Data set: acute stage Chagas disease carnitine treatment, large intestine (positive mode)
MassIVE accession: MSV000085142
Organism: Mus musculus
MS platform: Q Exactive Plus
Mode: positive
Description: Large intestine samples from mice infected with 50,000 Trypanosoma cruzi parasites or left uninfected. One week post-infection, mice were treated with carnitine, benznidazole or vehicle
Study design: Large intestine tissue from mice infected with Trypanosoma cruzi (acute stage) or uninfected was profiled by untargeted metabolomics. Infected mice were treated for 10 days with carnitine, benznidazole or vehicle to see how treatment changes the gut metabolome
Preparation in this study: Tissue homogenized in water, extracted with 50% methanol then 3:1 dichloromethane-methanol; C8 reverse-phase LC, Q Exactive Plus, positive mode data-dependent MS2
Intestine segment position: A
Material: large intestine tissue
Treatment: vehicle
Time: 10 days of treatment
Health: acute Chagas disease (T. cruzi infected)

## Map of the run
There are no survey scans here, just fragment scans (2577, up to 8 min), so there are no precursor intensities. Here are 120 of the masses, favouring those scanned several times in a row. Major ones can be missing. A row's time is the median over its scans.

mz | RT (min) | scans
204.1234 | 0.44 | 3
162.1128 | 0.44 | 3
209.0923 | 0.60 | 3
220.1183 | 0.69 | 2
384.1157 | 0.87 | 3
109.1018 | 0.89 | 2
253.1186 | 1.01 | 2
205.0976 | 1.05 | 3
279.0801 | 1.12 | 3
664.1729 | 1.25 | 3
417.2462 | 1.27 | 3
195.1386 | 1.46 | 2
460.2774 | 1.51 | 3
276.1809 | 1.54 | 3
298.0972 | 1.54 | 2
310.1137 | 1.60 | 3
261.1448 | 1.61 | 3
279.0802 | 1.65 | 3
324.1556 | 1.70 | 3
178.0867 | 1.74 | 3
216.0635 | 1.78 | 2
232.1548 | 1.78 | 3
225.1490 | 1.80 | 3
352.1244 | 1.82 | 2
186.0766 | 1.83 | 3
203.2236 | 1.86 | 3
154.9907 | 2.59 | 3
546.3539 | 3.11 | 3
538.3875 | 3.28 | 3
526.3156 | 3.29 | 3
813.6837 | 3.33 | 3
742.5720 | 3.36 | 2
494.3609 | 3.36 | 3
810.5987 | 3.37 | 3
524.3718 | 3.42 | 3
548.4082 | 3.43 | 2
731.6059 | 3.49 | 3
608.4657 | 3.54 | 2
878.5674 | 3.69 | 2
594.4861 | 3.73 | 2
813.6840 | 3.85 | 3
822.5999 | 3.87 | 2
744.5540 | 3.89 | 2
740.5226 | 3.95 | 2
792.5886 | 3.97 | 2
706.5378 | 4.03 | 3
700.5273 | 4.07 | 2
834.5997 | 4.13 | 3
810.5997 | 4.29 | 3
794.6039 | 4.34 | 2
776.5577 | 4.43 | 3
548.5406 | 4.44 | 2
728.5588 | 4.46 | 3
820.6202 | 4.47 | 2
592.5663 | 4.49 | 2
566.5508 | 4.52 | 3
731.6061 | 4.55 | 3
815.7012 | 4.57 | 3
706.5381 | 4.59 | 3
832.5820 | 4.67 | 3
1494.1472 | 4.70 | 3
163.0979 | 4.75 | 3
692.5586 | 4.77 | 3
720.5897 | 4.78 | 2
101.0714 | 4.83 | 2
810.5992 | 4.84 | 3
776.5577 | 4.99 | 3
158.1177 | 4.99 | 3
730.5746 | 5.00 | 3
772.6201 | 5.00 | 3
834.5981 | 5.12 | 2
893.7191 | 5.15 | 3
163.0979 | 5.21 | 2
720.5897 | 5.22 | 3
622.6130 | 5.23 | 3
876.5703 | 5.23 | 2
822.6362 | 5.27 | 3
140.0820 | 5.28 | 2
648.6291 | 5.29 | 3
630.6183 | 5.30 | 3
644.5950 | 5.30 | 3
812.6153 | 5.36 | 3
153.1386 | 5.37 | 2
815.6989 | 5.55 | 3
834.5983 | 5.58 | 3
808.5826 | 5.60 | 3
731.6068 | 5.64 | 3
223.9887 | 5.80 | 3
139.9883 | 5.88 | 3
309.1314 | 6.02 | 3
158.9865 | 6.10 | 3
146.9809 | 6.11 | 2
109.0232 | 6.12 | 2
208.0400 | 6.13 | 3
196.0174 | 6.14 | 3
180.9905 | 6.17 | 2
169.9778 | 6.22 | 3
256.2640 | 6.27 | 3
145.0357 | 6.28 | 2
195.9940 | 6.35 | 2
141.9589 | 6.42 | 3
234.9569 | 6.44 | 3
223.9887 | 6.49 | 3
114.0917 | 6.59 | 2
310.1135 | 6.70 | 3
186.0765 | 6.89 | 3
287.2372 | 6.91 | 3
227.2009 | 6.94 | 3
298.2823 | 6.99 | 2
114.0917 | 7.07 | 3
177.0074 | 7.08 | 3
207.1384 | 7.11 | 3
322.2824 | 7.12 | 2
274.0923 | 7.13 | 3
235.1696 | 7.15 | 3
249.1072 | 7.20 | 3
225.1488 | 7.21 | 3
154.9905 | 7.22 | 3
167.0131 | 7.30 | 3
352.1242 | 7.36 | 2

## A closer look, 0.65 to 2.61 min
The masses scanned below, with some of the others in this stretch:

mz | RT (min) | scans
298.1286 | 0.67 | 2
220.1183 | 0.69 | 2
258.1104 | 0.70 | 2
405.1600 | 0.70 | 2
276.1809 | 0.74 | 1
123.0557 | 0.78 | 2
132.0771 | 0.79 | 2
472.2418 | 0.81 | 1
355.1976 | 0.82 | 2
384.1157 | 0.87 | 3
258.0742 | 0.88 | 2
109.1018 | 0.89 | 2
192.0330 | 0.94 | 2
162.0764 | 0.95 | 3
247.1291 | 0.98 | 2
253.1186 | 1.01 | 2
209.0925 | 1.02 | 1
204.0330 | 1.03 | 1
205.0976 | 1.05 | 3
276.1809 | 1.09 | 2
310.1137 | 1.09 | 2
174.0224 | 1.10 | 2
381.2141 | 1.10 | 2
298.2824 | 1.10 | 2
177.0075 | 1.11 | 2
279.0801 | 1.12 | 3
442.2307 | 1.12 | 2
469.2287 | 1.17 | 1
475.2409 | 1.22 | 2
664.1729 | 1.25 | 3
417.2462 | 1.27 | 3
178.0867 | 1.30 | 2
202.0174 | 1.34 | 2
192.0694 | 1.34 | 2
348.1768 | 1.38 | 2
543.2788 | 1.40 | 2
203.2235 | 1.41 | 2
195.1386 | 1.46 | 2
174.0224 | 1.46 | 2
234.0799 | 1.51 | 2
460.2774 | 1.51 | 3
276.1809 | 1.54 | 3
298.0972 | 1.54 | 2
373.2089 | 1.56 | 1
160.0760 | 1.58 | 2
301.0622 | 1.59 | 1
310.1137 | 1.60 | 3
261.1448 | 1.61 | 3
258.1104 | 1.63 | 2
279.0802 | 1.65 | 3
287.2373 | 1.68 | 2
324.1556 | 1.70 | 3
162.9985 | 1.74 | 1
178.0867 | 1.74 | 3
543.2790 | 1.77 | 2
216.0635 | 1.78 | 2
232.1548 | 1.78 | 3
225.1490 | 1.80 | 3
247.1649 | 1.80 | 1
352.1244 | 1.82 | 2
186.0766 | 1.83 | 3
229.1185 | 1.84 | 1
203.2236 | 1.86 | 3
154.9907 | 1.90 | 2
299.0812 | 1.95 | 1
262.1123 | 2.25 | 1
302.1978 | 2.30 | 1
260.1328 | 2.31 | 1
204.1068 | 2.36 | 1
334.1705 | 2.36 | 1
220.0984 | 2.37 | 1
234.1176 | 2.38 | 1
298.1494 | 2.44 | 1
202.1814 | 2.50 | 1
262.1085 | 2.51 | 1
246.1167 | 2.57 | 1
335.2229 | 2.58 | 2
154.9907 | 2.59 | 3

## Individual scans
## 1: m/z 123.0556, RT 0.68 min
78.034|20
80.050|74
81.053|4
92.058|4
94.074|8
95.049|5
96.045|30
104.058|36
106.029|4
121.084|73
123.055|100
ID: Best structure, with high confidence: Nicotinamide, NC(=O)c1cccnc1 (C6H6N2O, [M+H]+). Class: Pyridines and derivatives.
Candidates for C6H6N2O [M+H]+, with the chance of each: 98% Nicotinamide, NC(=O)c1cccnc1 | 2% other
Peaks: 78.034 = C5H4N+ (CH3NO lost) | 80.050 = C5H6N+ (HNCO lost) | 96.045 = C5H6NO+ (HCN lost) | 106.029 = C6H4NO+ (NH3 lost) | 123.055 = C6H7N2O+ (precursor)

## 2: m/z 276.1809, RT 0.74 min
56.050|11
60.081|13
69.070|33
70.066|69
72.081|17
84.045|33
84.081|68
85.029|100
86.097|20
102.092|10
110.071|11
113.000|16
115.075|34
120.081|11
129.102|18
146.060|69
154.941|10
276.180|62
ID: acylcarnitine; CAR 6:0;O; C13H25NO5; [M+H]+.
Peaks: 56.050 = C3H6N+ | 60.081 = C3H10N+ | 69.070 = C5H9+ | 70.066 = C4H8N+ | 72.081 = C4H10N+ | 84.045 = C4H6NO+ | 84.081 = C5H10N+ | 85.029 = C4H5O2+ | 86.097 = C5H12N+ | 102.092 = C5H12NO+ | 115.075 = C6H11O2+ | 120.081 = C8H10N+ | 146.060 = C9H8NO+ | 276.180 = C13H26NO5+ (precursor)

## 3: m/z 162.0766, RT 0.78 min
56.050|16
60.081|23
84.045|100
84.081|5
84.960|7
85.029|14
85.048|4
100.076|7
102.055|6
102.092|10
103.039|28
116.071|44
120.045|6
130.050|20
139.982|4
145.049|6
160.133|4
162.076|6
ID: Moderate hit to Glutamic acid gamma methyl ester, O=C(O)C(N)CCC(=O)OC; C6H11NO4 as [M+H]+. The formula is firmer than the structure.
Peaks: 56.050 = C3H6N+ | 84.045 = C4H6NO+ (C2H6O3 lost) | 85.029 = C4H5O2+ (C2H7NO2 lost) | 102.055 = C4H8NO2+ (C2H4O2 lost) | 103.039 = C4H7O3+ (C2H5NO lost) | 116.071 = C5H10NO2+ (CH2O2 lost) | 130.050 = C5H8NO3+ (CH4O lost) | 145.049 = C6H9O4+ (NH3 lost) | 162.076 = C6H12NO4+ (precursor)

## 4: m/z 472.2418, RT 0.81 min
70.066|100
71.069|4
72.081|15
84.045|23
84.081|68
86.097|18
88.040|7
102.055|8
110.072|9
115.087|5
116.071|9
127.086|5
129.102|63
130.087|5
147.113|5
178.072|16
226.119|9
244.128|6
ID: Composition C20H34N5O8+; not identified further.
Peaks: 70.066 = C4H8N+ | 72.081 = C4H10N+ | 84.045 = C4H6NO+ | 84.081 = C5H10N+ | 86.097 = C5H12N+ | 88.040 = C3H6NO2+ | 102.055 = C4H8NO2+ | 110.072 = C5H8N3+ | 115.087 = C5H11N2O+ | 116.071 = C5H10NO2+ | 127.086 = C6H11N2O+ | 129.102 = C6H13N2O+ | 130.087 = C6H12NO2+ | 147.113 = C6H15N2O2+ | 226.119 = C10H16N3O3+

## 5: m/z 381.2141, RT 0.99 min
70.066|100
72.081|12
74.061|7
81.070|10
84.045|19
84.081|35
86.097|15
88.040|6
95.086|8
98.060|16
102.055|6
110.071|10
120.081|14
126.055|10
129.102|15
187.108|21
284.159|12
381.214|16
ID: Likely formula C18H28N4O5 ([M+H]+, ion C18H29N4O5+).
Peaks: 70.066 = C4H8N+ | 72.081 = C4H10N+ | 74.061 = C3H8NO+ | 81.070 = C6H9+ | 84.045 = C4H6NO+ | 84.081 = C5H10N+ | 86.097 = C5H12N+ | 88.040 = C3H6NO2+ | 95.086 = C7H11+ | 98.060 = C5H8NO+ | 102.055 = C4H8NO2+ | 110.071 = C5H8N3+ | 120.081 = C8H10N+ | 126.055 = C6H8NO2+ | 129.102 = C6H13N2O+ | 187.108 = C8H15N2O3+ | 381.214 = C18H29N4O5+ (precursor)

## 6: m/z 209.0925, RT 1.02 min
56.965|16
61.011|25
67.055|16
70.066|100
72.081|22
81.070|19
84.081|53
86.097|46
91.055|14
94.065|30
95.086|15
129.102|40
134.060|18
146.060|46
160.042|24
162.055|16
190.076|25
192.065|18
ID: Best ion formula, uncertain: C10H13N2O3+.
Candidates for C10H12N2O3 [M+H]+, with the chance of each: 25% Kynurenine, Nc1ccccc1C(=O)CC(N)C(=O)O | 75% other
Peaks: 67.055 = C5H7+ | 70.066 = C4H8N+ | 72.081 = C4H10N+ | 81.070 = C6H9+ | 84.081 = C5H10N+ | 91.055 = C7H7+ | 94.065 = C6H8N+ | 95.086 = C7H11+ | 134.060 = C8H8NO+ (C2H5NO2 lost) | 146.060 = C9H8NO+ (CH5NO2 lost) | 162.055 = C9H8NO2+ (CH5NO lost) | 192.065 = C10H10NO3+ (NH3 lost)

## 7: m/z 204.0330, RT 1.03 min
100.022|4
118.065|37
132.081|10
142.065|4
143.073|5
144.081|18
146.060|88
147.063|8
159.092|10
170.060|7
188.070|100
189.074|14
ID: No confident formula. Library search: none.

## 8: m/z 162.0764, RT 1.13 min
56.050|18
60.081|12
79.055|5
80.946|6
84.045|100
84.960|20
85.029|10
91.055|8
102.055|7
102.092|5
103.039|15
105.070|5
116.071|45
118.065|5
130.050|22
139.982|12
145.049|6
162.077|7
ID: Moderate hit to Glutamic acid gamma methyl ester, COC(=O)CCC(N)C(=O)O; C6H11NO4 as [M+H]+. The formula is firmer than the structure.
Peaks: 56.050 = C3H6N+ | 84.045 = C4H6NO+ (C2H6O3 lost) | 85.029 = C4H5O2+ (C2H7NO2 lost) | 102.055 = C4H8NO2+ (C2H4O2 lost) | 103.039 = C4H7O3+ (C2H5NO lost) | 116.071 = C5H10NO2+ (CH2O2 lost) | 130.050 = C5H8NO3+ (CH4O lost) | 145.049 = C6H9O4+ (NH3 lost) | 162.077 = C6H12NO4+ (precursor)

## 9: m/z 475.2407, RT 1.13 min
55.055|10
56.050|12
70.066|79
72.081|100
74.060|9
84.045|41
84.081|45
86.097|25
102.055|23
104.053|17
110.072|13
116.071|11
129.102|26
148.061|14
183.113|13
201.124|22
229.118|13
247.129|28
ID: Likely formula C20H34N4O9 ([M+H]+, ion C20H35N4O9+).
Peaks: 55.055 = C4H7+ | 56.050 = C3H6N+ | 70.066 = C4H8N+ | 72.081 = C4H10N+ | 74.060 = C3H8NO+ | 84.045 = C4H6NO+ | 84.081 = C5H10N+ | 86.097 = C5H12N+ | 102.055 = C4H8NO2+ | 110.072 = C5H8N3+ | 116.071 = C5H10NO2+ | 129.102 = C6H13N2O+ | 148.061 = C5H10NO4+ | 183.113 = C9H15N2O2+ | 201.124 = C9H17N2O3+ | 247.129 = C10H19N2O5+

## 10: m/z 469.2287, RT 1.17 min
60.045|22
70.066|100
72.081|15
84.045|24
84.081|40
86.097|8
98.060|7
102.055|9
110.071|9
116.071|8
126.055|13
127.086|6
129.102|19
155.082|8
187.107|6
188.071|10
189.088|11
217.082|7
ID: Fragments with one fitting formula: 116.071 C5H10NO2+, 110.071 C5H8N3+, 102.055 C4H8NO2+, 98.060 C5H8NO+, 86.097 C5H12N+, 84.081 C5H10N+, 84.045 C4H6NO+, 72.081 C4H10N+, 70.066 C4H8N+, 60.045 C2H6NO+. No confident formula. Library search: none.

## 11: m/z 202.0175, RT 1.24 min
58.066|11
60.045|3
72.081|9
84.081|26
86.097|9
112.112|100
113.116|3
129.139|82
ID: No confident formula. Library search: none.

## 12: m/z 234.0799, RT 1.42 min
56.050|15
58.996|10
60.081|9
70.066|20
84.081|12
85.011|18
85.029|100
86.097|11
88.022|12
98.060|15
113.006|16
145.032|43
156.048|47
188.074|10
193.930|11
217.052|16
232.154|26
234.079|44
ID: Best ion formula, uncertain: C9H16NO4S+.
Peaks: 56.050 = C3H6N+ | 58.996 = C2H3S+ | 60.081 = C3H10N+ | 70.066 = C4H8N+ | 84.081 = C5H10N+ | 85.011 = C4H5S+ | 85.029 = C4H5O2+ | 86.097 = C5H12N+ | 88.022 = C3H6NS+ | 98.060 = C5H8NO+ | 113.006 = C5H5OS+ | 145.032 = C6H9O2S+ (C3H7NO2 lost) | 156.048 = C7H10NOS+ (C2H6O3 lost) | 188.074 = C8H14NO2S+ (CH2O2 lost) | 217.052 = C9H13O4S+ (NH3 lost) | 234.079 = C9H16NO4S+ (precursor)

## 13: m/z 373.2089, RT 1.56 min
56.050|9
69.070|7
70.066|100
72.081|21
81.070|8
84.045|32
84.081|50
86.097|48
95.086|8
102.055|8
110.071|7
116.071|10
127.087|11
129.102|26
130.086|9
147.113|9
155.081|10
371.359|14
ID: Fragments with one fitting formula: 147.113 C6H15N2O2+, 116.071 C5H10NO2+, 110.071 C5H8N3+, 102.055 C4H8NO2+, 95.086 C7H11+, 86.097 C5H12N+, 84.081 C5H10N+, 84.045 C4H6NO+, 81.070 C6H9+, 72.081 C4H10N+, 70.066 C4H8N+, 69.070 C5H9+, 56.050 C3H6N+. Candidate ion formulas, none certain: C16H29N4O6+, score 0.18. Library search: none.

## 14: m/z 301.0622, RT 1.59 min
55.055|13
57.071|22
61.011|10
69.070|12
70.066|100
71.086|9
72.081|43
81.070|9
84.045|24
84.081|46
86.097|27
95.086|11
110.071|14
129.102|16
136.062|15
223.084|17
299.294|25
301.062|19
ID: [M+Na]+ of C13H14N2O3S; best candidate, uncertain: O=C(O)C1CSC(Cc2c[nH]c3ccc(O)cc23)N1. Class: Carboxylic acids and derivatives. This ion alone may not settle the call.
Peaks: 55.055 = C4H7+ | 57.071 = C4H9+ | 61.011 = C2H5S+ | 69.070 = C5H9+ | 70.066 = C4H8N+ | 71.086 = C5H11+ | 72.081 = C4H10N+ | 81.070 = C6H9+ | 84.045 = C4H6NO+ | 84.081 = C5H10N+ | 95.086 = C7H11+ | 223.084 = C12H12N2NaO+ (CH2O2S lost) | 301.062 = C13H14N2NaO3S+ (precursor)

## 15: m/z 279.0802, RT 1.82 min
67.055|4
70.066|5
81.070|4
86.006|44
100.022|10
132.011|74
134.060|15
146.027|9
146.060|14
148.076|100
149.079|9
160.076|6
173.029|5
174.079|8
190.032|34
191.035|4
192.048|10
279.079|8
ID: This mass peaks at the same time as that of scan 14, and the two masses fit one molecule, C13H14N2O3S, as [M+Na]+ there and [M+H]+ here. Likely O=C(O)C1CSC(Cc2c[nH]c3ccc(O)cc23)N1 (C13H14N2O3S, [M+H]+). Class: Carboxylic acids and derivatives.
Candidates for C13H14N2O3S [M+H]+, with the chance of each: 71% O=C(O)C1CSC(Cc2c[nH]c3ccc(O)cc23)N1 | 29% other
Peaks: 67.055 = C5H7+ | 70.066 = C4H8N+ | 81.070 = C6H9+ | 86.006 = C3H4NS+ | 100.022 = C4H6NS+ | 132.011 = C4H6NO2S+ | 134.060 = C8H8NO+ | 146.027 = C5H8NO2S+ | 146.060 = C9H8NO+ | 148.076 = C9H10NO+ | 160.076 = C10H10NO+ | 190.032 = C10H8NOS+ (C3H7NO2 lost) | 192.048 = C10H10NOS+ (C3H5NO2 lost) | 279.079 = C13H15N2O3S+ (precursor)

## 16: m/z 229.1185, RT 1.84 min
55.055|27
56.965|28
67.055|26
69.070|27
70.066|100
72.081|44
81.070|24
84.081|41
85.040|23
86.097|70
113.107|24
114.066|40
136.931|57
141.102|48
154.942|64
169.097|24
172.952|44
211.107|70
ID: Likely formula C10H16N2O4 ([M+H]+, ion C10H17N2O4+).
Candidates for C10H16N2O4 [M+H]+, with the chance of each: 15% CC(C)CC1NC(=O)C(CC(=O)O)NC1=O | 5% 2-(5-butan-2-yl-3,6-dioxopiperazin-2-yl)acetic acid, CCC(C)C1NC(=O)C(CC(=O)O)NC1=O (in silico) | 80% other
Peaks: 55.055 = C4H7+ | 67.055 = C5H7+ | 69.070 = C5H9+ | 70.066 = C4H8N+ | 72.081 = C4H10N+ | 81.070 = C6H9+ | 84.081 = C5H10N+ | 85.040 = C3H5N2O+ | 86.097 = C5H12N+ | 113.107 = C6H13N2+ | 141.102 = C7H13N2O+ (C3H4O3 lost) | 169.097 = C8H13N2O2+ (C2H4O2 lost) | 211.107 = C10H15N2O3+ (H2O lost)

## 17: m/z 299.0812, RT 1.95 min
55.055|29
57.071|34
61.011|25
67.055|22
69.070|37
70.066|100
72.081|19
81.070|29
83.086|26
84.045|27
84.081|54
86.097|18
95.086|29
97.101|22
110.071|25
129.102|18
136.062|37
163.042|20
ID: Fragments with one fitting formula: 110.071 C5H8N3+, 97.101 C7H13+, 95.086 C7H11+, 86.097 C5H12N+, 84.081 C5H10N+, 84.045 C4H6NO+, 83.086 C6H11+, 81.070 C6H9+, 72.081 C4H10N+, 70.066 C4H8N+, 69.070 C5H9+, 67.055 C5H7+, 57.071 C4H9+, 55.055 C4H7+. Candidate ion formulas, none certain: C11H15N4O4S+, score 0.49. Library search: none.

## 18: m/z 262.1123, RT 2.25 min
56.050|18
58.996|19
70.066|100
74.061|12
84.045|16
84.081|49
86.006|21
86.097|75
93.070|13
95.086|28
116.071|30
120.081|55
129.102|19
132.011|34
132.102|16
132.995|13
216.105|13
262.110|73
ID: Candidate ion formulas, none certain: C11H20NO4S+, score 0.70. Top candidate: [M+H]+ of C11H19NO4S. Assuming C11H20NO4S+: fragments: 216.105 C10H18NO2S+, 132.995 C4H5O3S+, 132.102 C6H14NO2+, 132.011 C4H6NO2S+, 120.081 C8H10N+, 116.071 C5H10NO2+, 95.086 C7H11+, 93.070 C7H9+, 86.097 C5H12N+, 86.006 C3H4NS+, 84.081 C5H10N+, 84.045 C4H6NO+, 74.061 C3H8NO+, 70.066 C4H8N+, 58.996 C2H3S+, 56.050 C3H6N+. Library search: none.

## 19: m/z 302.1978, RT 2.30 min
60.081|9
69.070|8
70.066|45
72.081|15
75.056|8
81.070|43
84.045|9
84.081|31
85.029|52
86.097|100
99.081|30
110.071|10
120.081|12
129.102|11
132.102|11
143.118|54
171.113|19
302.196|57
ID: CAR 8:1;O, C15H27NO5, [M+H]+; acylcarnitine by its class-specific fragments.
Peaks: 60.081 = C3H10N+ | 69.070 = C5H9+ | 70.066 = C4H8N+ | 72.081 = C4H10N+ | 81.070 = C6H9+ | 84.045 = C4H6NO+ | 84.081 = C5H10N+ | 85.029 = C4H5O2+ | 86.097 = C5H12N+ | 99.081 = C6H11O+ | 120.081 = C8H10N+ | 132.102 = C6H14NO2+ | 302.196 = C15H28NO5+ (precursor)

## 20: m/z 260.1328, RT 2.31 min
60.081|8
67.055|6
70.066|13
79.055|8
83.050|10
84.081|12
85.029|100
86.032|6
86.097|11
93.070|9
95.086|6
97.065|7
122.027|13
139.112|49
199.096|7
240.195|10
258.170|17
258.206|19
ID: Likely formula C12H21NO3S ([M+H]+, ion C12H22NO3S+).
Peaks: 60.081 = C3H10N+ | 67.055 = C5H7+ | 70.066 = C4H8N+ | 79.055 = C6H7+ | 83.050 = C5H7O+ | 84.081 = C5H10N+ | 85.029 = C4H5O2+ | 86.097 = C5H12N+ | 93.070 = C7H9+ | 95.086 = C7H11+ | 97.065 = C6H9O+ | 122.027 = C3H8NO2S+ | 139.112 = C9H15O+

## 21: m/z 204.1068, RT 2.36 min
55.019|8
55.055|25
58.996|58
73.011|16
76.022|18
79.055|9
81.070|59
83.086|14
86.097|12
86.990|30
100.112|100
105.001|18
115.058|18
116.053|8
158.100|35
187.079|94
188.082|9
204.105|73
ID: Likely formula C9H17NO2S ([M+H]+, ion C9H18NO2S+). Class: Carboxylic acids and derivatives.
Candidates for C9H17NO2S [M+H]+, with the chance of each: 27% 2-pentyl-1,3-thiazolidine-4-carboxylic acid, CCCCCC1NC(C(=O)O)CS1 | 12% 2-pentan-2-yl-1,3-thiazolidine-4-carboxylic acid, CCCC(C)C1NC(C(=O)O)CS1 | 4% CC(C)CCC1NC(C(=O)O)CS1 (in silico) | 3% CCC(C)CC1NC(C(=O)O)CS1 (in silico) | 54% other
Peaks: 55.019 = C3H3O+ | 55.055 = C4H7+ | 58.996 = C2H3S+ | 73.011 = C3H5S+ | 76.022 = C2H6NS+ | 79.055 = C6H7+ | 81.070 = C6H9+ | 83.086 = C6H11+ | 86.097 = C5H12N+ | 86.990 = C3H3OS+ | 100.112 = C6H14N+ | 105.001 = C3H5O2S+ (C6H13N lost) | 115.058 = C6H11S+ (C3H7NO2 lost) | 116.053 = C5H10NS+ (C4H8O2 lost) | 158.100 = C8H16NS+ (CH2O2 lost) | 187.079 = C9H15O2S+ (NH3 lost) | 204.105 = C9H18NO2S+ (precursor)

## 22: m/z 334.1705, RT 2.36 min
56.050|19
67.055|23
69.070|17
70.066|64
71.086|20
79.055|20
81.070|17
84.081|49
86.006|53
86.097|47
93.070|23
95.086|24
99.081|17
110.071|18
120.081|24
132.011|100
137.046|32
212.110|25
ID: Fragments with one fitting formula: 120.081 C8H10N+, 110.071 C5H8N3+, 99.081 C6H11O+, 95.086 C7H11+, 93.070 C7H9+, 86.097 C5H12N+, 84.081 C5H10N+, 81.070 C6H9+, 79.055 C6H7+, 71.086 C5H11+, 70.066 C4H8N+, 69.070 C5H9+, 67.055 C5H7+, 56.050 C3H6N+. No confident formula. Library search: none.

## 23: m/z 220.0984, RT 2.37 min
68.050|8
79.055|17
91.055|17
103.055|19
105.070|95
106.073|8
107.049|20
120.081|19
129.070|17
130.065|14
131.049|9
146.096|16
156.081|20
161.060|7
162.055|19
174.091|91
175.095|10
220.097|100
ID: Composition C12H14NO3+; not identified further. Class: Carboxylic acids and derivatives.
Peaks: 68.050 = C4H6N+ | 79.055 = C6H7+ | 91.055 = C7H7+ | 103.055 = C8H7+ | 105.070 = C8H9+ | 107.049 = C7H7O+ | 120.081 = C8H10N+ | 129.070 = C10H9+ (C2H5NO3 lost) | 130.065 = C9H8N+ (C3H6O3 lost) | 131.049 = C9H7O+ (C3H7NO2 lost) | 146.096 = C10H12N+ (C2H2O3 lost) | 156.081 = C11H10N+ (CH2O2 + H2O lost) | 161.060 = C10H9O2+ (C2H5NO lost) | 162.055 = C9H8NO2+ (C3H6O lost) | 174.091 = C11H12NO+ (CH2O2 lost) | 220.097 = C12H14NO3+ (precursor)

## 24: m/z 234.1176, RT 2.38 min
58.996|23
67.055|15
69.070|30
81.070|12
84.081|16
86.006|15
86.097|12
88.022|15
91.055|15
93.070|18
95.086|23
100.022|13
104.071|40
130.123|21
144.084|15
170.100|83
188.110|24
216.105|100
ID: Likely formula C10H19NO3S ([M+H]+, ion C10H20NO3S+). Class: Carboxylic acids and derivatives.
Candidates for C10H19NO3S [M+H]+, with the chance of each: 16% CCCCCC(O)C1NC(C(=O)O)CS1 (in silico) | 3% CCCCC(O)CC1NC(C(=O)O)CS1 (in silico) | 81% other
Peaks: 58.996 = C2H3S+ | 67.055 = C5H7+ | 69.070 = C5H9+ | 81.070 = C6H9+ | 84.081 = C5H10N+ | 86.006 = C3H4NS+ | 86.097 = C5H12N+ | 88.022 = C3H6NS+ | 91.055 = C7H7+ | 93.070 = C7H9+ | 95.086 = C7H11+ | 100.022 = C4H6NS+ | 104.071 = C4H10NO2+ | 130.123 = C7H16NO+ | 144.084 = C7H14NS+ (C3H6O3 lost) | 170.100 = C9H16NS+ (CH2O2 + H2O lost) | 188.110 = C9H18NOS+ (CH2O2 lost) | 216.105 = C10H18NO2S+ (H2O lost)

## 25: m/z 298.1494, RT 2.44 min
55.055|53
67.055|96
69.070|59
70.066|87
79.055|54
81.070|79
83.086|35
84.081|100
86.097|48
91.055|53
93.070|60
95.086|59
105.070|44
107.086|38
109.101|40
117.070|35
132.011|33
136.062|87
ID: Candidate ion formulas, none certain: C11H24NO8+, score 0.73. Assuming C11H24NO8+: peaks explained: 117.070 C9H9+, 109.101 C8H13+, 107.086 C8H11+, 105.070 C8H9+, 95.086 C7H11+, 93.070 C7H9+, 91.055 C7H7+, 83.086 C6H11+, 81.070 C6H9+, 79.055 C6H7+, 69.070 C5H9+, 67.055 C5H7+, 55.055 C4H7+. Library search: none.

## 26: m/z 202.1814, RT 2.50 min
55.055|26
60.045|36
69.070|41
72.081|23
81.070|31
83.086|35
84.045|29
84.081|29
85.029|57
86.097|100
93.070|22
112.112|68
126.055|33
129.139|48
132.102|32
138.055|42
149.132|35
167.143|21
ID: Composition C11H24NO2+; not identified further.
Peaks: 55.055 = C4H7+ | 60.045 = C2H6NO+ | 69.070 = C5H9+ | 72.081 = C4H10N+ | 81.070 = C6H9+ | 83.086 = C6H11+ | 84.045 = C4H6NO+ | 84.081 = C5H10N+ | 85.029 = C4H5O2+ | 86.097 = C5H12N+ | 93.070 = C7H9+ | 112.112 = C7H14N+ (C4H10O2 lost) | 132.102 = C6H14NO2+ (C5H10 lost) | 149.132 = C11H17+ (2 H2O + NH3 lost) | 167.143 = C11H19O+ (H2O + NH3 lost)

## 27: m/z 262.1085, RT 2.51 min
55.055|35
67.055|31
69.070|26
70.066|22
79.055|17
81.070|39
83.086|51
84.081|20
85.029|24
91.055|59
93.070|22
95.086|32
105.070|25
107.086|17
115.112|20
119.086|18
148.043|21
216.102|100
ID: Candidate ion formulas, none certain: C14H16NO4+, score 0.79. Top candidate: [M+H]+ of C14H15NO4. Assuming C14H16NO4+: fragment formulas: 216.102 C13H14NO2+, 119.086 C9H11+, 107.086 C8H11+, 105.070 C8H9+, 95.086 C7H11+, 93.070 C7H9+, 91.055 C7H7+, 85.029 C4H5O2+, 84.081 C5H10N+, 83.086 C6H11+, 81.070 C6H9+, 79.055 C6H7+, 70.066 C4H8N+, 69.070 C5H9+, 67.055 C5H7+, 55.055 C4H7+. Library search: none.

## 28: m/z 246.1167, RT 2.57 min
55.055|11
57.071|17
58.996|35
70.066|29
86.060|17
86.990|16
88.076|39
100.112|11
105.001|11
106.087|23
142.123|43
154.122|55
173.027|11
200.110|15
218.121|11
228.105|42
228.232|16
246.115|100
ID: Composition C11H20NO3S+; not identified further. Class: Carboxylic acids and derivatives.
Candidates for C11H21NO4S [M+H-H2O]+, with the chance of each: 8% CCCCCCC(O)C(=O)NC(CS)C(=O)O (in silico) | 3% CCCCCC(O)CC(=O)NC(CS)C(=O)O (in silico) | 89% other
Peaks: 55.055 = C4H7+ | 57.071 = C4H9+ | 58.996 = C2H3S+ | 70.066 = C4H8N+ | 86.060 = C4H8NO+ | 86.990 = C3H3OS+ | 88.076 = C4H10NO+ | 100.112 = C6H14N+ | 105.001 = C3H5O2S+ | 106.087 = C4H12NO2+ | 142.123 = C8H16NO+ | 154.122 = C9H16NO+ (C2H4O2S lost) | 173.027 = C7H9O3S+ (C4H11N lost) | 200.110 = C10H18NOS+ (CH2O2 lost) | 218.121 = C10H20NO2S+ (CO lost) | 228.105 = C11H18NO2S+ (H2O lost) | 246.115 = C11H20NO3S+ (precursor)

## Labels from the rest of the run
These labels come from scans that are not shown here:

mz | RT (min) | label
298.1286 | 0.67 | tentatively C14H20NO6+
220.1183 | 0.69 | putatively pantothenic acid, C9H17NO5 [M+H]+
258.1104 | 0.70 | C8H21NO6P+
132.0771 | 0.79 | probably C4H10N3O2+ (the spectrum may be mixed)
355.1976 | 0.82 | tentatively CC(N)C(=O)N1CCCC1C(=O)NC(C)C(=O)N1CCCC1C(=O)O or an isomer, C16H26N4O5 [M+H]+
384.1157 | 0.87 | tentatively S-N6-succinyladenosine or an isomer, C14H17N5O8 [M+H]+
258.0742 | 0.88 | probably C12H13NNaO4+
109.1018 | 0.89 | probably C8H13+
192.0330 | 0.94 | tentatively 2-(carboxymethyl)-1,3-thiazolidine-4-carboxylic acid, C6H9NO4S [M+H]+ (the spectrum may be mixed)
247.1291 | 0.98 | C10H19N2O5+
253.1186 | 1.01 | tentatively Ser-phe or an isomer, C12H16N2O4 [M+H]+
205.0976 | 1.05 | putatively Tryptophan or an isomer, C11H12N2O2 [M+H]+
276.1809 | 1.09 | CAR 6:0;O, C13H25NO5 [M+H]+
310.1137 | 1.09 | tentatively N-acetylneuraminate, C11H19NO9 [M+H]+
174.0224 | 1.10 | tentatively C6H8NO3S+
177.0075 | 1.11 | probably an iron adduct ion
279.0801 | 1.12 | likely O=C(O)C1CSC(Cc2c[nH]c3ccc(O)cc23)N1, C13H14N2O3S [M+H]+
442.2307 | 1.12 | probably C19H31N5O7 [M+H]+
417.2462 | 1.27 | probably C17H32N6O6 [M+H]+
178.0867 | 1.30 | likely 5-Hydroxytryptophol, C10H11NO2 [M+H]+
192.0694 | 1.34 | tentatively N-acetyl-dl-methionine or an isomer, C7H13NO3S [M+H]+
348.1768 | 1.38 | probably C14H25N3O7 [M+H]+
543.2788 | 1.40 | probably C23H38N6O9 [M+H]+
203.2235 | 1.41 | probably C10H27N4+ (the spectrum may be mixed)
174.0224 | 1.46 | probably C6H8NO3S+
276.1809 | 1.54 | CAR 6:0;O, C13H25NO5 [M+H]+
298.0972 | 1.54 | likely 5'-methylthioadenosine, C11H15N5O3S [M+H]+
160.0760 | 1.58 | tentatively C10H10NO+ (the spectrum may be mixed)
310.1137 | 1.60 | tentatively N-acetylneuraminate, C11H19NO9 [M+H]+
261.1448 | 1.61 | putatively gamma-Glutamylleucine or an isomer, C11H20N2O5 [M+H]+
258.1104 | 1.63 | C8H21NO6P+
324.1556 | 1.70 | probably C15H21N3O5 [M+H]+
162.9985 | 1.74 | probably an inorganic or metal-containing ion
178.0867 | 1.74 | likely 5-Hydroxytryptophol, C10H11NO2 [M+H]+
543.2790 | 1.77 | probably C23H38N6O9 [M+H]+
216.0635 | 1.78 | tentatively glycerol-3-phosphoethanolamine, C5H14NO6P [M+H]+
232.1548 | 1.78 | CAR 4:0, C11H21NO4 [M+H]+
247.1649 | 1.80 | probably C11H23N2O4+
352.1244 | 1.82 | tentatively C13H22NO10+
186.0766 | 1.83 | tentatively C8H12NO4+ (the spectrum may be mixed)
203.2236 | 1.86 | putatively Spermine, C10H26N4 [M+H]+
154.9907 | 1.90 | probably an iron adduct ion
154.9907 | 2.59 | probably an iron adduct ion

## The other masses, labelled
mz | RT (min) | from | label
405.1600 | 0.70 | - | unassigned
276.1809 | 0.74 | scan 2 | CAR 6:0;O, C13H25NO5 [M+H]+
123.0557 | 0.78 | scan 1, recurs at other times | Nicotinamide, C6H6N2O [M+H]+ (perhaps background, or a peak's tail)
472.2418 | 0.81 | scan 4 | C20H34N5O8+
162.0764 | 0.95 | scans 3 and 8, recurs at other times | tentatively Glutamic acid gamma methyl ester or an isomer, C6H11NO4 [M+H]+ (perhaps background, or a peak's tail)
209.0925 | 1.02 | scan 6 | tentatively C10H13N2O3+
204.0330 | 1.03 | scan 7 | unassigned
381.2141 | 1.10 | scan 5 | probably C18H28N4O5 [M+H]+
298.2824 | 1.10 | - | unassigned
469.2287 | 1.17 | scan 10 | unassigned
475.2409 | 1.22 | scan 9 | probably C20H34N4O9 [M+H]+
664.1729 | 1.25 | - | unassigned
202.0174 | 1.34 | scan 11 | unassigned
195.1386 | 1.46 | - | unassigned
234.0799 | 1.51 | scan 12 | tentatively C9H16NO4S+
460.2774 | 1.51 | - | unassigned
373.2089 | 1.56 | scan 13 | unassigned
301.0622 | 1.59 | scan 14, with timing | probably [M+Na]+ of the molecule that gives 279.0802 (likely O=C(O)C1CSC(Cc2c[nH]c3ccc(O)cc23)N1)
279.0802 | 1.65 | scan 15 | likely O=C(O)C1CSC(Cc2c[nH]c3ccc(O)cc23)N1, C13H14N2O3S [M+H]+
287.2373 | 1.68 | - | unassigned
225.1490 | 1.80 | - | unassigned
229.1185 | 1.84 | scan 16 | probably C10H16N2O4 [M+H]+
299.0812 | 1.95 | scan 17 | unassigned
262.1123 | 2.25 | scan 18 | unassigned
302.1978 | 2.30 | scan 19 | CAR 8:1;O, C15H27NO5 [M+H]+
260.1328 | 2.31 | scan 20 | probably C12H21NO3S [M+H]+
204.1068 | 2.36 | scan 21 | probably C9H17NO2S [M+H]+
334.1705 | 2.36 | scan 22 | unassigned
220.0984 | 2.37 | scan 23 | C12H14NO3+
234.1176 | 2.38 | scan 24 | probably C10H19NO3S [M+H]+
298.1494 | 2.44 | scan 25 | unassigned
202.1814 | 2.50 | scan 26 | C11H24NO2+
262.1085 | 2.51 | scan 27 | unassigned
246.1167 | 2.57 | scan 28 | C11H20NO3S+
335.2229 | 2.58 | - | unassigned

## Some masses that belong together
- At 1.65 min, 2 masses probably come from one molecule, likely O=C(O)C1CSC(Cc2c[nH]c3ccc(O)cc23)N1 (C13H14N2O3S): 279.0802 [M+H]+ and 301.0622 [M+Na]+.